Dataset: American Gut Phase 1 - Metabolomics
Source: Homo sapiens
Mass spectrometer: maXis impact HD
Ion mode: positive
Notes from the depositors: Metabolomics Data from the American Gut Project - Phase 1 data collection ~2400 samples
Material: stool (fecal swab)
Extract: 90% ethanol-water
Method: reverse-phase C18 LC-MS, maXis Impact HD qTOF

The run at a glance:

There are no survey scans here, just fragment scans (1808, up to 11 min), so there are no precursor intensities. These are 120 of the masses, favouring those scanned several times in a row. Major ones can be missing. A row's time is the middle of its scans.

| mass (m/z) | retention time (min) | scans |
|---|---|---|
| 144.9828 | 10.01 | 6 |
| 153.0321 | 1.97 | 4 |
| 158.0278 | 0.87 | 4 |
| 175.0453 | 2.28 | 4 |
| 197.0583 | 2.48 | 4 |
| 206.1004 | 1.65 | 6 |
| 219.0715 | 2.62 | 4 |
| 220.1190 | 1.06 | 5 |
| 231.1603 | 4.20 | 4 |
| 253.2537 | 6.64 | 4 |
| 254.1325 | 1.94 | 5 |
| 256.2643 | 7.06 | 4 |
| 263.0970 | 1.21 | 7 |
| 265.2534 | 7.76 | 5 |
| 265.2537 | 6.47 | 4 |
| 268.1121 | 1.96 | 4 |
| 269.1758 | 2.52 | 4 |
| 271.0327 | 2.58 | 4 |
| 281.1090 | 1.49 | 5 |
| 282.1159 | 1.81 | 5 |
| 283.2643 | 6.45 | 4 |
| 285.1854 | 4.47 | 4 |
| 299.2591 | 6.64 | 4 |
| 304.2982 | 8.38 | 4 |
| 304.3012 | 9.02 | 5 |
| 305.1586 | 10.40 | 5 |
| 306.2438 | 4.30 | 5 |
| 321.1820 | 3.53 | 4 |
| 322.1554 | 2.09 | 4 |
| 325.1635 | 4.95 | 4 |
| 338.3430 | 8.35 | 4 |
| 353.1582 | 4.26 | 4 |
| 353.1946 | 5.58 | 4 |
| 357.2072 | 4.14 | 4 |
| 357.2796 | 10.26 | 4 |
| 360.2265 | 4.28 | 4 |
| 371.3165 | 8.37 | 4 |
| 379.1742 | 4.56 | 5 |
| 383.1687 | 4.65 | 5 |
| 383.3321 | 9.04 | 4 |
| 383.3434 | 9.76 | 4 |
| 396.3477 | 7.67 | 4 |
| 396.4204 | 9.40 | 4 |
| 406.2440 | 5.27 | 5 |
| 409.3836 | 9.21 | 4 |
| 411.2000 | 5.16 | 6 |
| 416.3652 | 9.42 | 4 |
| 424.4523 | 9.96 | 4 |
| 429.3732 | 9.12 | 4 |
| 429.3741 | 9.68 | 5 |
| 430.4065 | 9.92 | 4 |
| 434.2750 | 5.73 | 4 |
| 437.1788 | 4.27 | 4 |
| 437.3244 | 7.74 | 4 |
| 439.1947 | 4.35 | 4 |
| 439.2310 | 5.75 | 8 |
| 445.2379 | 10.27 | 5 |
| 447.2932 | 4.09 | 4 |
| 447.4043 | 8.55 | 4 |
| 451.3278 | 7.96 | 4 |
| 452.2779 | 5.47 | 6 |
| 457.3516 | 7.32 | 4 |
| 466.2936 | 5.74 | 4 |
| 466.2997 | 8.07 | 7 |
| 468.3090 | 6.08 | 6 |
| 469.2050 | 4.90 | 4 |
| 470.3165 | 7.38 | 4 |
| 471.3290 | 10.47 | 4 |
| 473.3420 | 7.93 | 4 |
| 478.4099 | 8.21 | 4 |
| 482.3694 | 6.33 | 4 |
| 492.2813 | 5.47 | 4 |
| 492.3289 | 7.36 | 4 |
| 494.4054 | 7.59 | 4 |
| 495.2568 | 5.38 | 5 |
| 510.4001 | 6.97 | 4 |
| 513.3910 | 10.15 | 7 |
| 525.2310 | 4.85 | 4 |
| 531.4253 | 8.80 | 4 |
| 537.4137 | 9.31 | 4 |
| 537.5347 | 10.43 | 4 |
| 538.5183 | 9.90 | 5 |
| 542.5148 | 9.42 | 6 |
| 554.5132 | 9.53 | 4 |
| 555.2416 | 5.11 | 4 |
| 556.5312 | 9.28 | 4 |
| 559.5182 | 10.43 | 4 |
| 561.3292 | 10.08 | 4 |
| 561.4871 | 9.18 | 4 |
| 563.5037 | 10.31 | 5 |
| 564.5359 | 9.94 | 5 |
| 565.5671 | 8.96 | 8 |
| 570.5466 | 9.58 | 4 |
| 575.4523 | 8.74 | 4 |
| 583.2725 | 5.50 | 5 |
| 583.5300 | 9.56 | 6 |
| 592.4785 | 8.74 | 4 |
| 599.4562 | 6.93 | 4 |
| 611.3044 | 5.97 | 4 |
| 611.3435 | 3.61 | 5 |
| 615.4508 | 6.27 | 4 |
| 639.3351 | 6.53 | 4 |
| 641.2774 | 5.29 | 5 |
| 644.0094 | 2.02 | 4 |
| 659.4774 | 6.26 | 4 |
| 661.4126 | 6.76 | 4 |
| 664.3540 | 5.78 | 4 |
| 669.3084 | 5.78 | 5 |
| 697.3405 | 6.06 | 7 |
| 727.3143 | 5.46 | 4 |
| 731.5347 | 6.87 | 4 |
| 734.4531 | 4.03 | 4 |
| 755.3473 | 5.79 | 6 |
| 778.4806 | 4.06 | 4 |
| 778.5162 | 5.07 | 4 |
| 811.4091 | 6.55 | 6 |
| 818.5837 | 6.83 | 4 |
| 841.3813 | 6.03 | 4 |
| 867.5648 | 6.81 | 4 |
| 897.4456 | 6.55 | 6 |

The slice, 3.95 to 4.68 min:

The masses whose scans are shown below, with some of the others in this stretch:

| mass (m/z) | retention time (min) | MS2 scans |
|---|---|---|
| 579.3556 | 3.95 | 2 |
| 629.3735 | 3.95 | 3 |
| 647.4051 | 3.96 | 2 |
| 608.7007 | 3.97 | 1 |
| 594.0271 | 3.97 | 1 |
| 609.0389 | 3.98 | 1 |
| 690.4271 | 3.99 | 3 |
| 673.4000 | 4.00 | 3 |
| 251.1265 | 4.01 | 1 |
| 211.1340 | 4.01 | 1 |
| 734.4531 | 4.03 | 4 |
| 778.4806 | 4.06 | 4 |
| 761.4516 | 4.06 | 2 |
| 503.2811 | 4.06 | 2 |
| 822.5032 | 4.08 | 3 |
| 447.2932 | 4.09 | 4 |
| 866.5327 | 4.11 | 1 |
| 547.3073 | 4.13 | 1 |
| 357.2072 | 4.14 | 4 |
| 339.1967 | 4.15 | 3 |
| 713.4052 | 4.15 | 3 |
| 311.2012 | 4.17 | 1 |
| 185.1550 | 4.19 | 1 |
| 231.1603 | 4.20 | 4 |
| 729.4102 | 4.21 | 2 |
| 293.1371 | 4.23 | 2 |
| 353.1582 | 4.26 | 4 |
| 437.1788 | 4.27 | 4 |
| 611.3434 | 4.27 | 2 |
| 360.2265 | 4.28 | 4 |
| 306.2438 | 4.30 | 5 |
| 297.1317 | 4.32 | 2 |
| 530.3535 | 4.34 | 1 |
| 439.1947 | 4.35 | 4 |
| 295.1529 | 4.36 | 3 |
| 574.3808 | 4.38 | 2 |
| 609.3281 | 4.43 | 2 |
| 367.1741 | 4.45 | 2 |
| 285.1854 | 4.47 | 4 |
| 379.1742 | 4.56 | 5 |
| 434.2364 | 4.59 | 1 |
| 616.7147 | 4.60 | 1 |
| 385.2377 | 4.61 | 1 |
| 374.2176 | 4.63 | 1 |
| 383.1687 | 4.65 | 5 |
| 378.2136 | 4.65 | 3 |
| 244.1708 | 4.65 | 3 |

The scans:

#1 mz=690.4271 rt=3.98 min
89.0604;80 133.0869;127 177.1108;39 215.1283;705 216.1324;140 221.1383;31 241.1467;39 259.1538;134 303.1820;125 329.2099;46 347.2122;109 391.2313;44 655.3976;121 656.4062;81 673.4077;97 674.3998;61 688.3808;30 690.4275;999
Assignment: C31H64NO15+; most likely C31H60O15 as [M+NH4]+. No structure assigned. Confidence 0.91.
Possible structures for C31H60O15 [M+NH4]+ (probability): 0.19 O=C(O)CCCCCCCC(=O)OCCOCCOCCOCCOCCOCCOCCOCCOCCOCCOCCO (in silico) | 0.81 none of these
Assigned peaks: 89.0604 = C4H9O2+ | 177.1108 = C8H17O4+ | 215.1283 = C11H19O4+ | 221.1383 = C10H21O5+ | 259.1538 = C13H23O5+ | 303.1820 = C18H25NO3+• | 329.2099 = C21H29O3+ | 690.4275 = C31H64NO15+ (precursor)

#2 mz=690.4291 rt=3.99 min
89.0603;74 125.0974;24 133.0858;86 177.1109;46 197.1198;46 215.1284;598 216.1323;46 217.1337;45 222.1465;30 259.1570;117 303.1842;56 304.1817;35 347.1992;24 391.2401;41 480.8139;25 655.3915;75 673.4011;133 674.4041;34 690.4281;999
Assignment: C31H64NO15+; most likely C31H60O15 as [M+NH4]+. No structure assigned. Confidence 0.92.
Possible structures for C31H60O15 [M+NH4]+ (probability): 0.19 O=C(O)CCCCCCCC(=O)OCCOCCOCCOCCOCCOCCOCCOCCOCCOCCOCCO (in silico) | 0.81 none of these
Assigned peaks: 89.0603 = C4H9O2+ | 177.1109 = C8H17O4+ | 215.1284 = C11H19O4+ | 259.1570 = C16H21NO2+• | 347.1992 = C24H27O2+ | 655.3915 = C31H59O14+ | 673.4011 = C31H61O15+ | 690.4281 = C31H64NO15+ (precursor)

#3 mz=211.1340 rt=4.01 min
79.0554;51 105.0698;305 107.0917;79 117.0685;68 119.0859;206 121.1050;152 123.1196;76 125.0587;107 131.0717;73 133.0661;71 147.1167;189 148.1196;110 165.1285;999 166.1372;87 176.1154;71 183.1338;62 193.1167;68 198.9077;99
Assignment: Composition C12H19O3+; not identified further. A better scan would help confirm this.

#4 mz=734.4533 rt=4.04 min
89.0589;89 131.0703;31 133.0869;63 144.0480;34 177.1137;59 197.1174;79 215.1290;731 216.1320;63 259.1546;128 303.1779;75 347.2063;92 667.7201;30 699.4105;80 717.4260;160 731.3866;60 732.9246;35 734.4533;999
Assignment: Composition C33H68NO16+; not identified further. Confidence 0.95.
Assigned peaks: 89.0589 = C4H9O2+ | 131.0703 = C6H11O3+ | 197.1174 = C11H17O3+ | 215.1290 = C14H17NO+• | 259.1546 = C13H23O5+ | 303.1779 = C15H27O6+ | 347.2063 = C17H31O7+ | 699.4105 = C33H63O15+ | 717.4260 = C33H65O16+ | 734.4533 = C33H68NO16+ (precursor)

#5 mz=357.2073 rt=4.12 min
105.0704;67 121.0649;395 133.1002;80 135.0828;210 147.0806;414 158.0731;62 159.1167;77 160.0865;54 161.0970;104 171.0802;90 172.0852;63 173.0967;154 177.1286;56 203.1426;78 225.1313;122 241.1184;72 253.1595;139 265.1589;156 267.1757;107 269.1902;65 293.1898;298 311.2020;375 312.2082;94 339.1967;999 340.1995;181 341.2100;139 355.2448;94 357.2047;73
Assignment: C22H29O4+; most likely C22H28O4 as [M+H]+. No structure assigned. Confidence 0.96.
Possible structures for C22H28O4 [M+H]+ (probability): 0.08 CC(C(=O)O)C1CCC2C3CCC4=CC(=O)C=CC4(C)C3C(=O)CC12C | 0.05 CC1CC2C3CCC4=CC(=O)C=CC4(C)C3CCC2(C)C1C(=O)C(=O)O | 0.05 CC(C(=O)O)C1CCC2C3CCC4=CC(=O)C=CC4(C)C3CC(=O)C12C (in silico) | 0.04 CC1CC2C3CCC4=CC(=O)C=CC4(C)C34OC4CC2(C)C1C(=O)CO | 0.78 none of these
Assigned peaks: 105.0704 = C8H9+ | 121.0649 = C8H9O+ | 147.0806 = C10H11O+ | 159.1167 = C12H15+ | 171.0802 = C12H11O+ | 173.0967 = C12H13O+ | 203.1426 = C14H19O+ | 253.1595 = C18H21O+ | 265.1589 = C19H21O+ | 269.1902 = C19H25O+ | 293.1898 = C21H25O+ | 339.1967 = C22H27O3+ | 357.2047 = C22H29O4+ (precursor)

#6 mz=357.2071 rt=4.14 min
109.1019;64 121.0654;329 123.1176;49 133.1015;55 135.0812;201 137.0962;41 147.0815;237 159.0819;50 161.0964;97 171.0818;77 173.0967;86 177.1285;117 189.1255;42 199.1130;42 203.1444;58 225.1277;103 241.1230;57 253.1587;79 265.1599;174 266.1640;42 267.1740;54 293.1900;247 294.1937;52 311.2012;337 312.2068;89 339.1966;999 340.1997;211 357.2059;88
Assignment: C22H29O4+; most likely C22H28O4 as [M+H]+. No structure assigned. Confidence 0.98.
Possible structures for C22H28O4 [M+H]+ (probability): 0.08 CC(C(=O)O)C1CCC2C3CCC4=CC(=O)C=CC4(C)C3C(=O)CC12C | 0.05 CC1CC2C3CCC4=CC(=O)C=CC4(C)C3CCC2(C)C1C(=O)C(=O)O | 0.05 CC(C(=O)O)C1CCC2C3CCC4=CC(=O)C=CC4(C)C3CC(=O)C12C (in silico) | 0.04 CC1CC2C3CCC4=CC(=O)C=CC4(C)C34OC4CC2(C)C1C(=O)CO | 0.78 none of these
Assigned peaks: 109.1019 = C8H13+ | 121.0654 = C8H9O+ | 137.0962 = C9H13O+ | 161.0964 = C11H13O+ | 173.0967 = C12H13O+ | 225.1277 = C16H17O+ | 241.1230 = C16H17O2+ | 253.1587 = C18H21O+ | 267.1740 = C19H23O+ | 293.1900 = C21H25O+ | 311.2012 = C21H27O2+ | 339.1966 = C22H27O3+ | 357.2059 = C22H29O4+ (precursor)

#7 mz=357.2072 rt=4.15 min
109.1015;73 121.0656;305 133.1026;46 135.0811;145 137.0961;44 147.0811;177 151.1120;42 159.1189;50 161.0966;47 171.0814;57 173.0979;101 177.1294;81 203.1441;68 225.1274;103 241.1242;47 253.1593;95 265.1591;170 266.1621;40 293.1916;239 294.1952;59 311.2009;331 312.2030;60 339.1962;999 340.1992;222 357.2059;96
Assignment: C22H29O4+; most likely C22H28O4 as [M+H]+. No structure assigned. Confidence 0.98. Likely class: Steroids and steroid derivatives.
Possible structures for C22H28O4 [M+H]+ (probability): 0.08 CC(C(=O)O)C1CCC2C3CCC4=CC(=O)C=CC4(C)C3C(=O)CC12C | 0.05 CC1CC2C3CCC4=CC(=O)C=CC4(C)C3CCC2(C)C1C(=O)C(=O)O | 0.05 CC(C(=O)O)C1CCC2C3CCC4=CC(=O)C=CC4(C)C3CC(=O)C12C (in silico) | 0.04 CC1CC2C3CCC4=CC(=O)C=CC4(C)C34OC4CC2(C)C1C(=O)CO | 0.78 none of these
Assigned peaks: 109.1015 = C8H13+ | 135.0811 = C9H11O+ | 137.0961 = C9H13O+ | 147.0811 = C10H11O+ | 151.1120 = C10H15O+ | 161.0966 = C11H13O+ | 225.1274 = C16H17O+ | 253.1593 = C18H21O+ | 265.1591 = C19H21O+ | 311.2009 = C21H27O2+ | 339.1962 = C22H27O3+ | 357.2059 = C22H29O4+ (precursor)

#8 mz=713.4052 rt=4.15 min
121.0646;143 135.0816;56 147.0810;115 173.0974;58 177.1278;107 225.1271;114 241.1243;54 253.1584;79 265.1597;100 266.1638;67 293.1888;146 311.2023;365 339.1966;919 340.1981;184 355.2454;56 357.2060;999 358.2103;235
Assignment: Elutes with scan 5, and the two masses fit one molecule, C22H28O4, as [M+H]+ there and [2M+H]+ here. The ion is then C44H57O8+.
Assigned peaks: 121.0646 = C8H9O+ | 147.0810 = C10H11O+ | 177.1278 = C12H17O+ | 225.1271 = C16H17O+ | 253.1584 = C18H21O+ | 265.1597 = C19H21O+ | 293.1888 = C21H25O+ | 339.1966 = C22H27O3+ | 355.2454 = C20H35O5+ | 357.2060 = C22H29O4+

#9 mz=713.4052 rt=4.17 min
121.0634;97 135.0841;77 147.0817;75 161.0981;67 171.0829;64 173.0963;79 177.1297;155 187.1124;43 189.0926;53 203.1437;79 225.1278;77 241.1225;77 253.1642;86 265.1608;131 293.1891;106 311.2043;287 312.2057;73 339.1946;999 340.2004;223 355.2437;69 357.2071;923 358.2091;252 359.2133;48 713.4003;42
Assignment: Appears at about the same time as scan 5, and the two masses fit one molecule, C22H28O4, as [M+H]+ there and [2M+H]+ here. The ion is then C44H57O8+.
Assigned peaks: 173.0963 = C12H13O+ | 187.1124 = C13H15O+ | 203.1437 = C14H19O+ | 225.1278 = C16H17O+ | 241.1225 = C16H17O2+ | 253.1642 = C11H25O6+ | 293.1891 = C21H25O+ | 311.2043 = C14H31O7+ | 339.1946 = C22H27O3+ | 357.2071 = C22H29O4+ | 713.4003 = C44H57O8+ (precursor)

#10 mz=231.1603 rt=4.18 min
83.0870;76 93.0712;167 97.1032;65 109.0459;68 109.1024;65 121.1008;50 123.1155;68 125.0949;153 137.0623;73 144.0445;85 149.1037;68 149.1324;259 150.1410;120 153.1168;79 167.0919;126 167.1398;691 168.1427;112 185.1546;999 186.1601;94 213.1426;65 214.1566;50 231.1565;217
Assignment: Composition C12H23O4+; not identified further. A better scan would help confirm this.

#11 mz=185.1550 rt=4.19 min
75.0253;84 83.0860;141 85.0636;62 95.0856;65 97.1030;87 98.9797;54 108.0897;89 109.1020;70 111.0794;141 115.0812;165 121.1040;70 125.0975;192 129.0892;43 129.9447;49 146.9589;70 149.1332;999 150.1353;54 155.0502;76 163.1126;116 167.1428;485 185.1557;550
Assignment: Mass differences fit 2 H2O to 149.1332. Small ions: 95.0856 C7H11+, 83.0860 C6H11+.

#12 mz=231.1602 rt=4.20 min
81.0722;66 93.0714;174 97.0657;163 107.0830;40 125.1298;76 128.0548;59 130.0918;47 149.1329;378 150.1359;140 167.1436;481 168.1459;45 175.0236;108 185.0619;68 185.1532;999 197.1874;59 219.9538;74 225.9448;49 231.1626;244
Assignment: C12H23O4+; most likely C12H22O4 as [M+H]+. No structure assigned. Confidence 0.95.
Assigned peaks: 149.1329 = C11H17+ | 167.1436 = C11H19O+ | 185.1532 = C11H21O2+

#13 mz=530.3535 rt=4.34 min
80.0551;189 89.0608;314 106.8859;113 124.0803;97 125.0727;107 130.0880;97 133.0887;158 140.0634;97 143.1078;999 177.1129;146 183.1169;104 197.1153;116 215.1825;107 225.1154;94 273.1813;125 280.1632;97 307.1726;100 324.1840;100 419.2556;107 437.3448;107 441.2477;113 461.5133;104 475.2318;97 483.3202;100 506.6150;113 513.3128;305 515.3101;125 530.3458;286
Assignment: Composition C24H52NO11+; not identified further. A better scan would help confirm this.

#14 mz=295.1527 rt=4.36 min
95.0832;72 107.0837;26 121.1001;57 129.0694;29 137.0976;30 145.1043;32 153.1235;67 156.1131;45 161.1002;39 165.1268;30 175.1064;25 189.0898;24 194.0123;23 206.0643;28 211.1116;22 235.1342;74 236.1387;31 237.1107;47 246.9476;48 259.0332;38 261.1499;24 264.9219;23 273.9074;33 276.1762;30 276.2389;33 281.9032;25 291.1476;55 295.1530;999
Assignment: Tentative composition C14H24NaO5+. A better scan would help confirm this.

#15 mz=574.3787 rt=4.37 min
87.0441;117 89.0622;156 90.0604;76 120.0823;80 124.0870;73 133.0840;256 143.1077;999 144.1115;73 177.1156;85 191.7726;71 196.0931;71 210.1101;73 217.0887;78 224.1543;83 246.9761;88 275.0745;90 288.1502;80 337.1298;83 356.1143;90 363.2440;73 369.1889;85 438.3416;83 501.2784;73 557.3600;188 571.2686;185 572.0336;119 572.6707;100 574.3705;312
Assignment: Tentative composition C26H56NO12+.

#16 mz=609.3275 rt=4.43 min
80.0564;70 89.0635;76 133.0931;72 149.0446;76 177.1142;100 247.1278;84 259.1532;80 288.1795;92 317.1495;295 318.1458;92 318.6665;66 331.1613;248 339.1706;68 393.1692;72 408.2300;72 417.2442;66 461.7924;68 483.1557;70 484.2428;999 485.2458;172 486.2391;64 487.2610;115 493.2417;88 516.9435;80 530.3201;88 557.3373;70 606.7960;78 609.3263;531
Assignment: Tentative composition C33H45N4O7+. A better scan would help confirm this. Confidence 0.76.
Assigned peaks: 247.1278 = C10H19N2O5+ | 288.1795 = C14H26NO5+ | 317.1495 = C17H21N2O4+ | 331.1613 = C13H23N4O6+ | 339.1706 = C20H23N2O3+ | 393.1692 = C24H25O5+ | 484.2428 = C26H34N3O6+ | 487.2610 = C30H35N2O4+ | 493.2417 = C27H33N4O5+ | 609.3263 = C33H45N4O7+ (precursor)

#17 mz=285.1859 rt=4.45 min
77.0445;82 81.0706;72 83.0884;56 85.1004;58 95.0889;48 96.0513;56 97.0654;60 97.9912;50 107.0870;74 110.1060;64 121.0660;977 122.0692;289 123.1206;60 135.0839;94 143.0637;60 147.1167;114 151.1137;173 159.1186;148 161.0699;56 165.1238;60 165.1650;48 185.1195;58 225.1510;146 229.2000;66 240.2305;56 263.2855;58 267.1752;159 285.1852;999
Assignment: Composition C19H25O2+; not identified further.

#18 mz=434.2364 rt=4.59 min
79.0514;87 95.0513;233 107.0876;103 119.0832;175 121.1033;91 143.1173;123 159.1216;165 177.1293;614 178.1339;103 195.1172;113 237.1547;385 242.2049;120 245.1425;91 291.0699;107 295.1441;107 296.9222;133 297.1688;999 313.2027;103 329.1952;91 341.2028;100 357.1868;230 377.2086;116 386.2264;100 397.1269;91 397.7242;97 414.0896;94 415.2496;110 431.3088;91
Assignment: Composition C20H36NO9+; not identified further. A better scan would help confirm this. Much of the strong signal is not assigned to this ion.

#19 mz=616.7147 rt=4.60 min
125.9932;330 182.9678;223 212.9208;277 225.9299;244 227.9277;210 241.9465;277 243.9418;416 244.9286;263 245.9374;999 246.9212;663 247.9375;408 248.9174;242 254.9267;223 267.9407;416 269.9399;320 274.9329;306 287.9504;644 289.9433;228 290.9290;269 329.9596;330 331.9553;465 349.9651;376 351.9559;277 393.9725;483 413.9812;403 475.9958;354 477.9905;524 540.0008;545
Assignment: Reads as inorganic or metal-containing ion. Confidence 0.80.

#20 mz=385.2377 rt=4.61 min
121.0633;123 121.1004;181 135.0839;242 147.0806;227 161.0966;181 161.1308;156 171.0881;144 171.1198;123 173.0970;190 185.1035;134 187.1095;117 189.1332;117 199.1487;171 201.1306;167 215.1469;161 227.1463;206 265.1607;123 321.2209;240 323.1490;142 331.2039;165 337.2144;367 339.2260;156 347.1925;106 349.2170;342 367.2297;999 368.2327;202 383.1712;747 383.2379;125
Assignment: Composition C24H33O4+; not identified further.

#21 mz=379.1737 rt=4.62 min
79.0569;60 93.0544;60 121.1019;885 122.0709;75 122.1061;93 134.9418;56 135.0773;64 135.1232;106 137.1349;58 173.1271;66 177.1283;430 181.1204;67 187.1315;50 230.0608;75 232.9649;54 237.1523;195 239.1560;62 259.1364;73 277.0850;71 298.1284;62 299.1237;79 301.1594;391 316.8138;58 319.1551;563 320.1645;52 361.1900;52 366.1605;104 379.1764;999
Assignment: Tentative composition C20H27O7+. A better scan would help confirm this. Confidence 0.81.
Assigned peaks: 93.0544 = C3H9O3+ | 121.1019 = C9H13+ | 187.1315 = C10H19O3+ | 277.0850 = C18H13O3+ | 319.1551 = C18H23O5+ | 379.1764 = C20H27O7+ (precursor)

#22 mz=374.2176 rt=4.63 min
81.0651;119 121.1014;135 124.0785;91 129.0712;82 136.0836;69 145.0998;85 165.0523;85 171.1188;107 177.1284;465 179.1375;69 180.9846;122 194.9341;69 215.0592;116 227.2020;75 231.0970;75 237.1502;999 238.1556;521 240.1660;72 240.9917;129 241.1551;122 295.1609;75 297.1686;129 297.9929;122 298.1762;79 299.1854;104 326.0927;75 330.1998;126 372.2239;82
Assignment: Tentative composition C18H32NO7+. Confidence 0.58.
Assigned peaks: 121.1014 = C9H13+ | 237.1502 = C17H19N+• | 238.1556 = C14H22O3+• | 297.1686 = C16H25O5+ | 299.1854 = C16H27O5+

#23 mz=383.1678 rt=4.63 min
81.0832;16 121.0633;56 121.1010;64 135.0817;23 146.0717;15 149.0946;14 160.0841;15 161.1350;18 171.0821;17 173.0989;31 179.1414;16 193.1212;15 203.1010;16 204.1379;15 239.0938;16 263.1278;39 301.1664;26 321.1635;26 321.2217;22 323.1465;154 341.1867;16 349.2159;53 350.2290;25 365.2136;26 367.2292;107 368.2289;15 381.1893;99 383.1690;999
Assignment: Tentative composition C17H28NaO8+. A better scan would help confirm this.

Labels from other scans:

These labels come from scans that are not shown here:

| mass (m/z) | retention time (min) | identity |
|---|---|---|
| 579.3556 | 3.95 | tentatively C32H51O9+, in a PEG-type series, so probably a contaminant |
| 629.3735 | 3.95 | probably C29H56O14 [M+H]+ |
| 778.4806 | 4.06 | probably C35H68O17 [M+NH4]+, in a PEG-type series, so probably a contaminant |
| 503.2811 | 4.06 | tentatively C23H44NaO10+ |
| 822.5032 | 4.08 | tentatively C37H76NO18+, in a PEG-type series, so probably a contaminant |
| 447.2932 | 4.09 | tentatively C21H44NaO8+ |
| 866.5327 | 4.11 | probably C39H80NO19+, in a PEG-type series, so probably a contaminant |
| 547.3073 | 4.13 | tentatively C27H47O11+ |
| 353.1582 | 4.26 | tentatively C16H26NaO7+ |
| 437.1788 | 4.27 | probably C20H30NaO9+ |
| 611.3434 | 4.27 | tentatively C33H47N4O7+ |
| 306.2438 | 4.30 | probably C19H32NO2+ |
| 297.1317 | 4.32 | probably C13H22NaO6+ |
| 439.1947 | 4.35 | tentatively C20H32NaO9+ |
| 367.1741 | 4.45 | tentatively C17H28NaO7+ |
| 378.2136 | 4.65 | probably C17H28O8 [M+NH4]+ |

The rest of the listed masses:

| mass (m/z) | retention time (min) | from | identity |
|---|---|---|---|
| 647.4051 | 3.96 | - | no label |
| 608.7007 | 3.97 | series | likely an ethoxylated polymer, in a series 44.026 Da apart in neutral mass |
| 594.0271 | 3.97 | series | likely an ethoxylated polymer, in a series 44.026 Da apart in neutral mass |
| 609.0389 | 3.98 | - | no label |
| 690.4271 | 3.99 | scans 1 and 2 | probably C31H60O15 [M+NH4]+, in a PEG-type series, so probably a contaminant |
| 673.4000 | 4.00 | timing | probably [M+H]+ of the molecule that gives 690.4271 (C31H60O15), in a PEG-type series, so probably a contaminant |
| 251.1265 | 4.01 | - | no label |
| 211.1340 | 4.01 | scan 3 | probably C12H19O3+ |
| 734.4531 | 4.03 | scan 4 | C33H68NO16+, in a PEG-type series, so probably a contaminant |
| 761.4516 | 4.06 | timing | probably [M+H]+ of the molecule that gives 778.4806 (C35H68O17), in a PEG-type series, so probably a contaminant |
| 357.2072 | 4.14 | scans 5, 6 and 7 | probably C22H28O4 [M+H]+ |
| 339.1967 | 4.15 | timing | probably [M+H-H2O]+ of the molecule that gives 357.2072 (C22H28O4) |
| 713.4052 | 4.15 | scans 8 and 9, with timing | probably [2M+H]+ of the molecule that gives 357.2072 (C22H28O4) |
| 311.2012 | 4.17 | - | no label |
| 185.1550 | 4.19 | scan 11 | no label |
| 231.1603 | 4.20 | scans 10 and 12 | probably C12H22O4 [M+H]+ |
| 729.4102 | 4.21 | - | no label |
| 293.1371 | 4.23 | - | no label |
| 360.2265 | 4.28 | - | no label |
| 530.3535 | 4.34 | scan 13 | probably C24H52NO11+ |
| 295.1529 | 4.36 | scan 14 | tentatively C14H24NaO5+ |
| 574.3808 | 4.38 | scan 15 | tentatively C26H56NO12+ |
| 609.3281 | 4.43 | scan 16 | tentatively C33H45N4O7+ |
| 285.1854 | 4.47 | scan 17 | probably C19H25O2+ |
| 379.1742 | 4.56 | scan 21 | tentatively C20H27O7+ |
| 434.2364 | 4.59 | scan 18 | probably C20H36NO9+ (the spectrum may be mixed) |
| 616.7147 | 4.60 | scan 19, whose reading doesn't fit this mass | no label |
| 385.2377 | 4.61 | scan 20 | probably C24H33O4+ |
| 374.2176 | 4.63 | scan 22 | tentatively C18H32NO7+ |
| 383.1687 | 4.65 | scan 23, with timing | probably [M+Na]+ of the molecule that gives 378.2136 (C17H28O8) |
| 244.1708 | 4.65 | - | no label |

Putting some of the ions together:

- At 3.99 min, 2 masses probably come from one molecule, C31H60O15, in a PEG-type series, so probably a contaminant: 690.4271 [M+NH4]+ and 673.4000 [M+H]+.
- At 4.06 min, 2 masses probably come from one molecule, C35H68O17, in a PEG-type series, so probably a contaminant: 778.4806 [M+NH4]+ and 761.4516 [M+H]+.
- At 4.14 min, 3 masses probably come from one molecule, C22H28O4: 357.2072 [M+H]+, 339.1967 [M+H-H2O]+ and 713.4052 [2M+H]+.
- At 4.65 min, 2 masses probably come from one molecule, C17H28O8: 378.2136 [M+NH4]+ and 383.1687 [M+Na]+.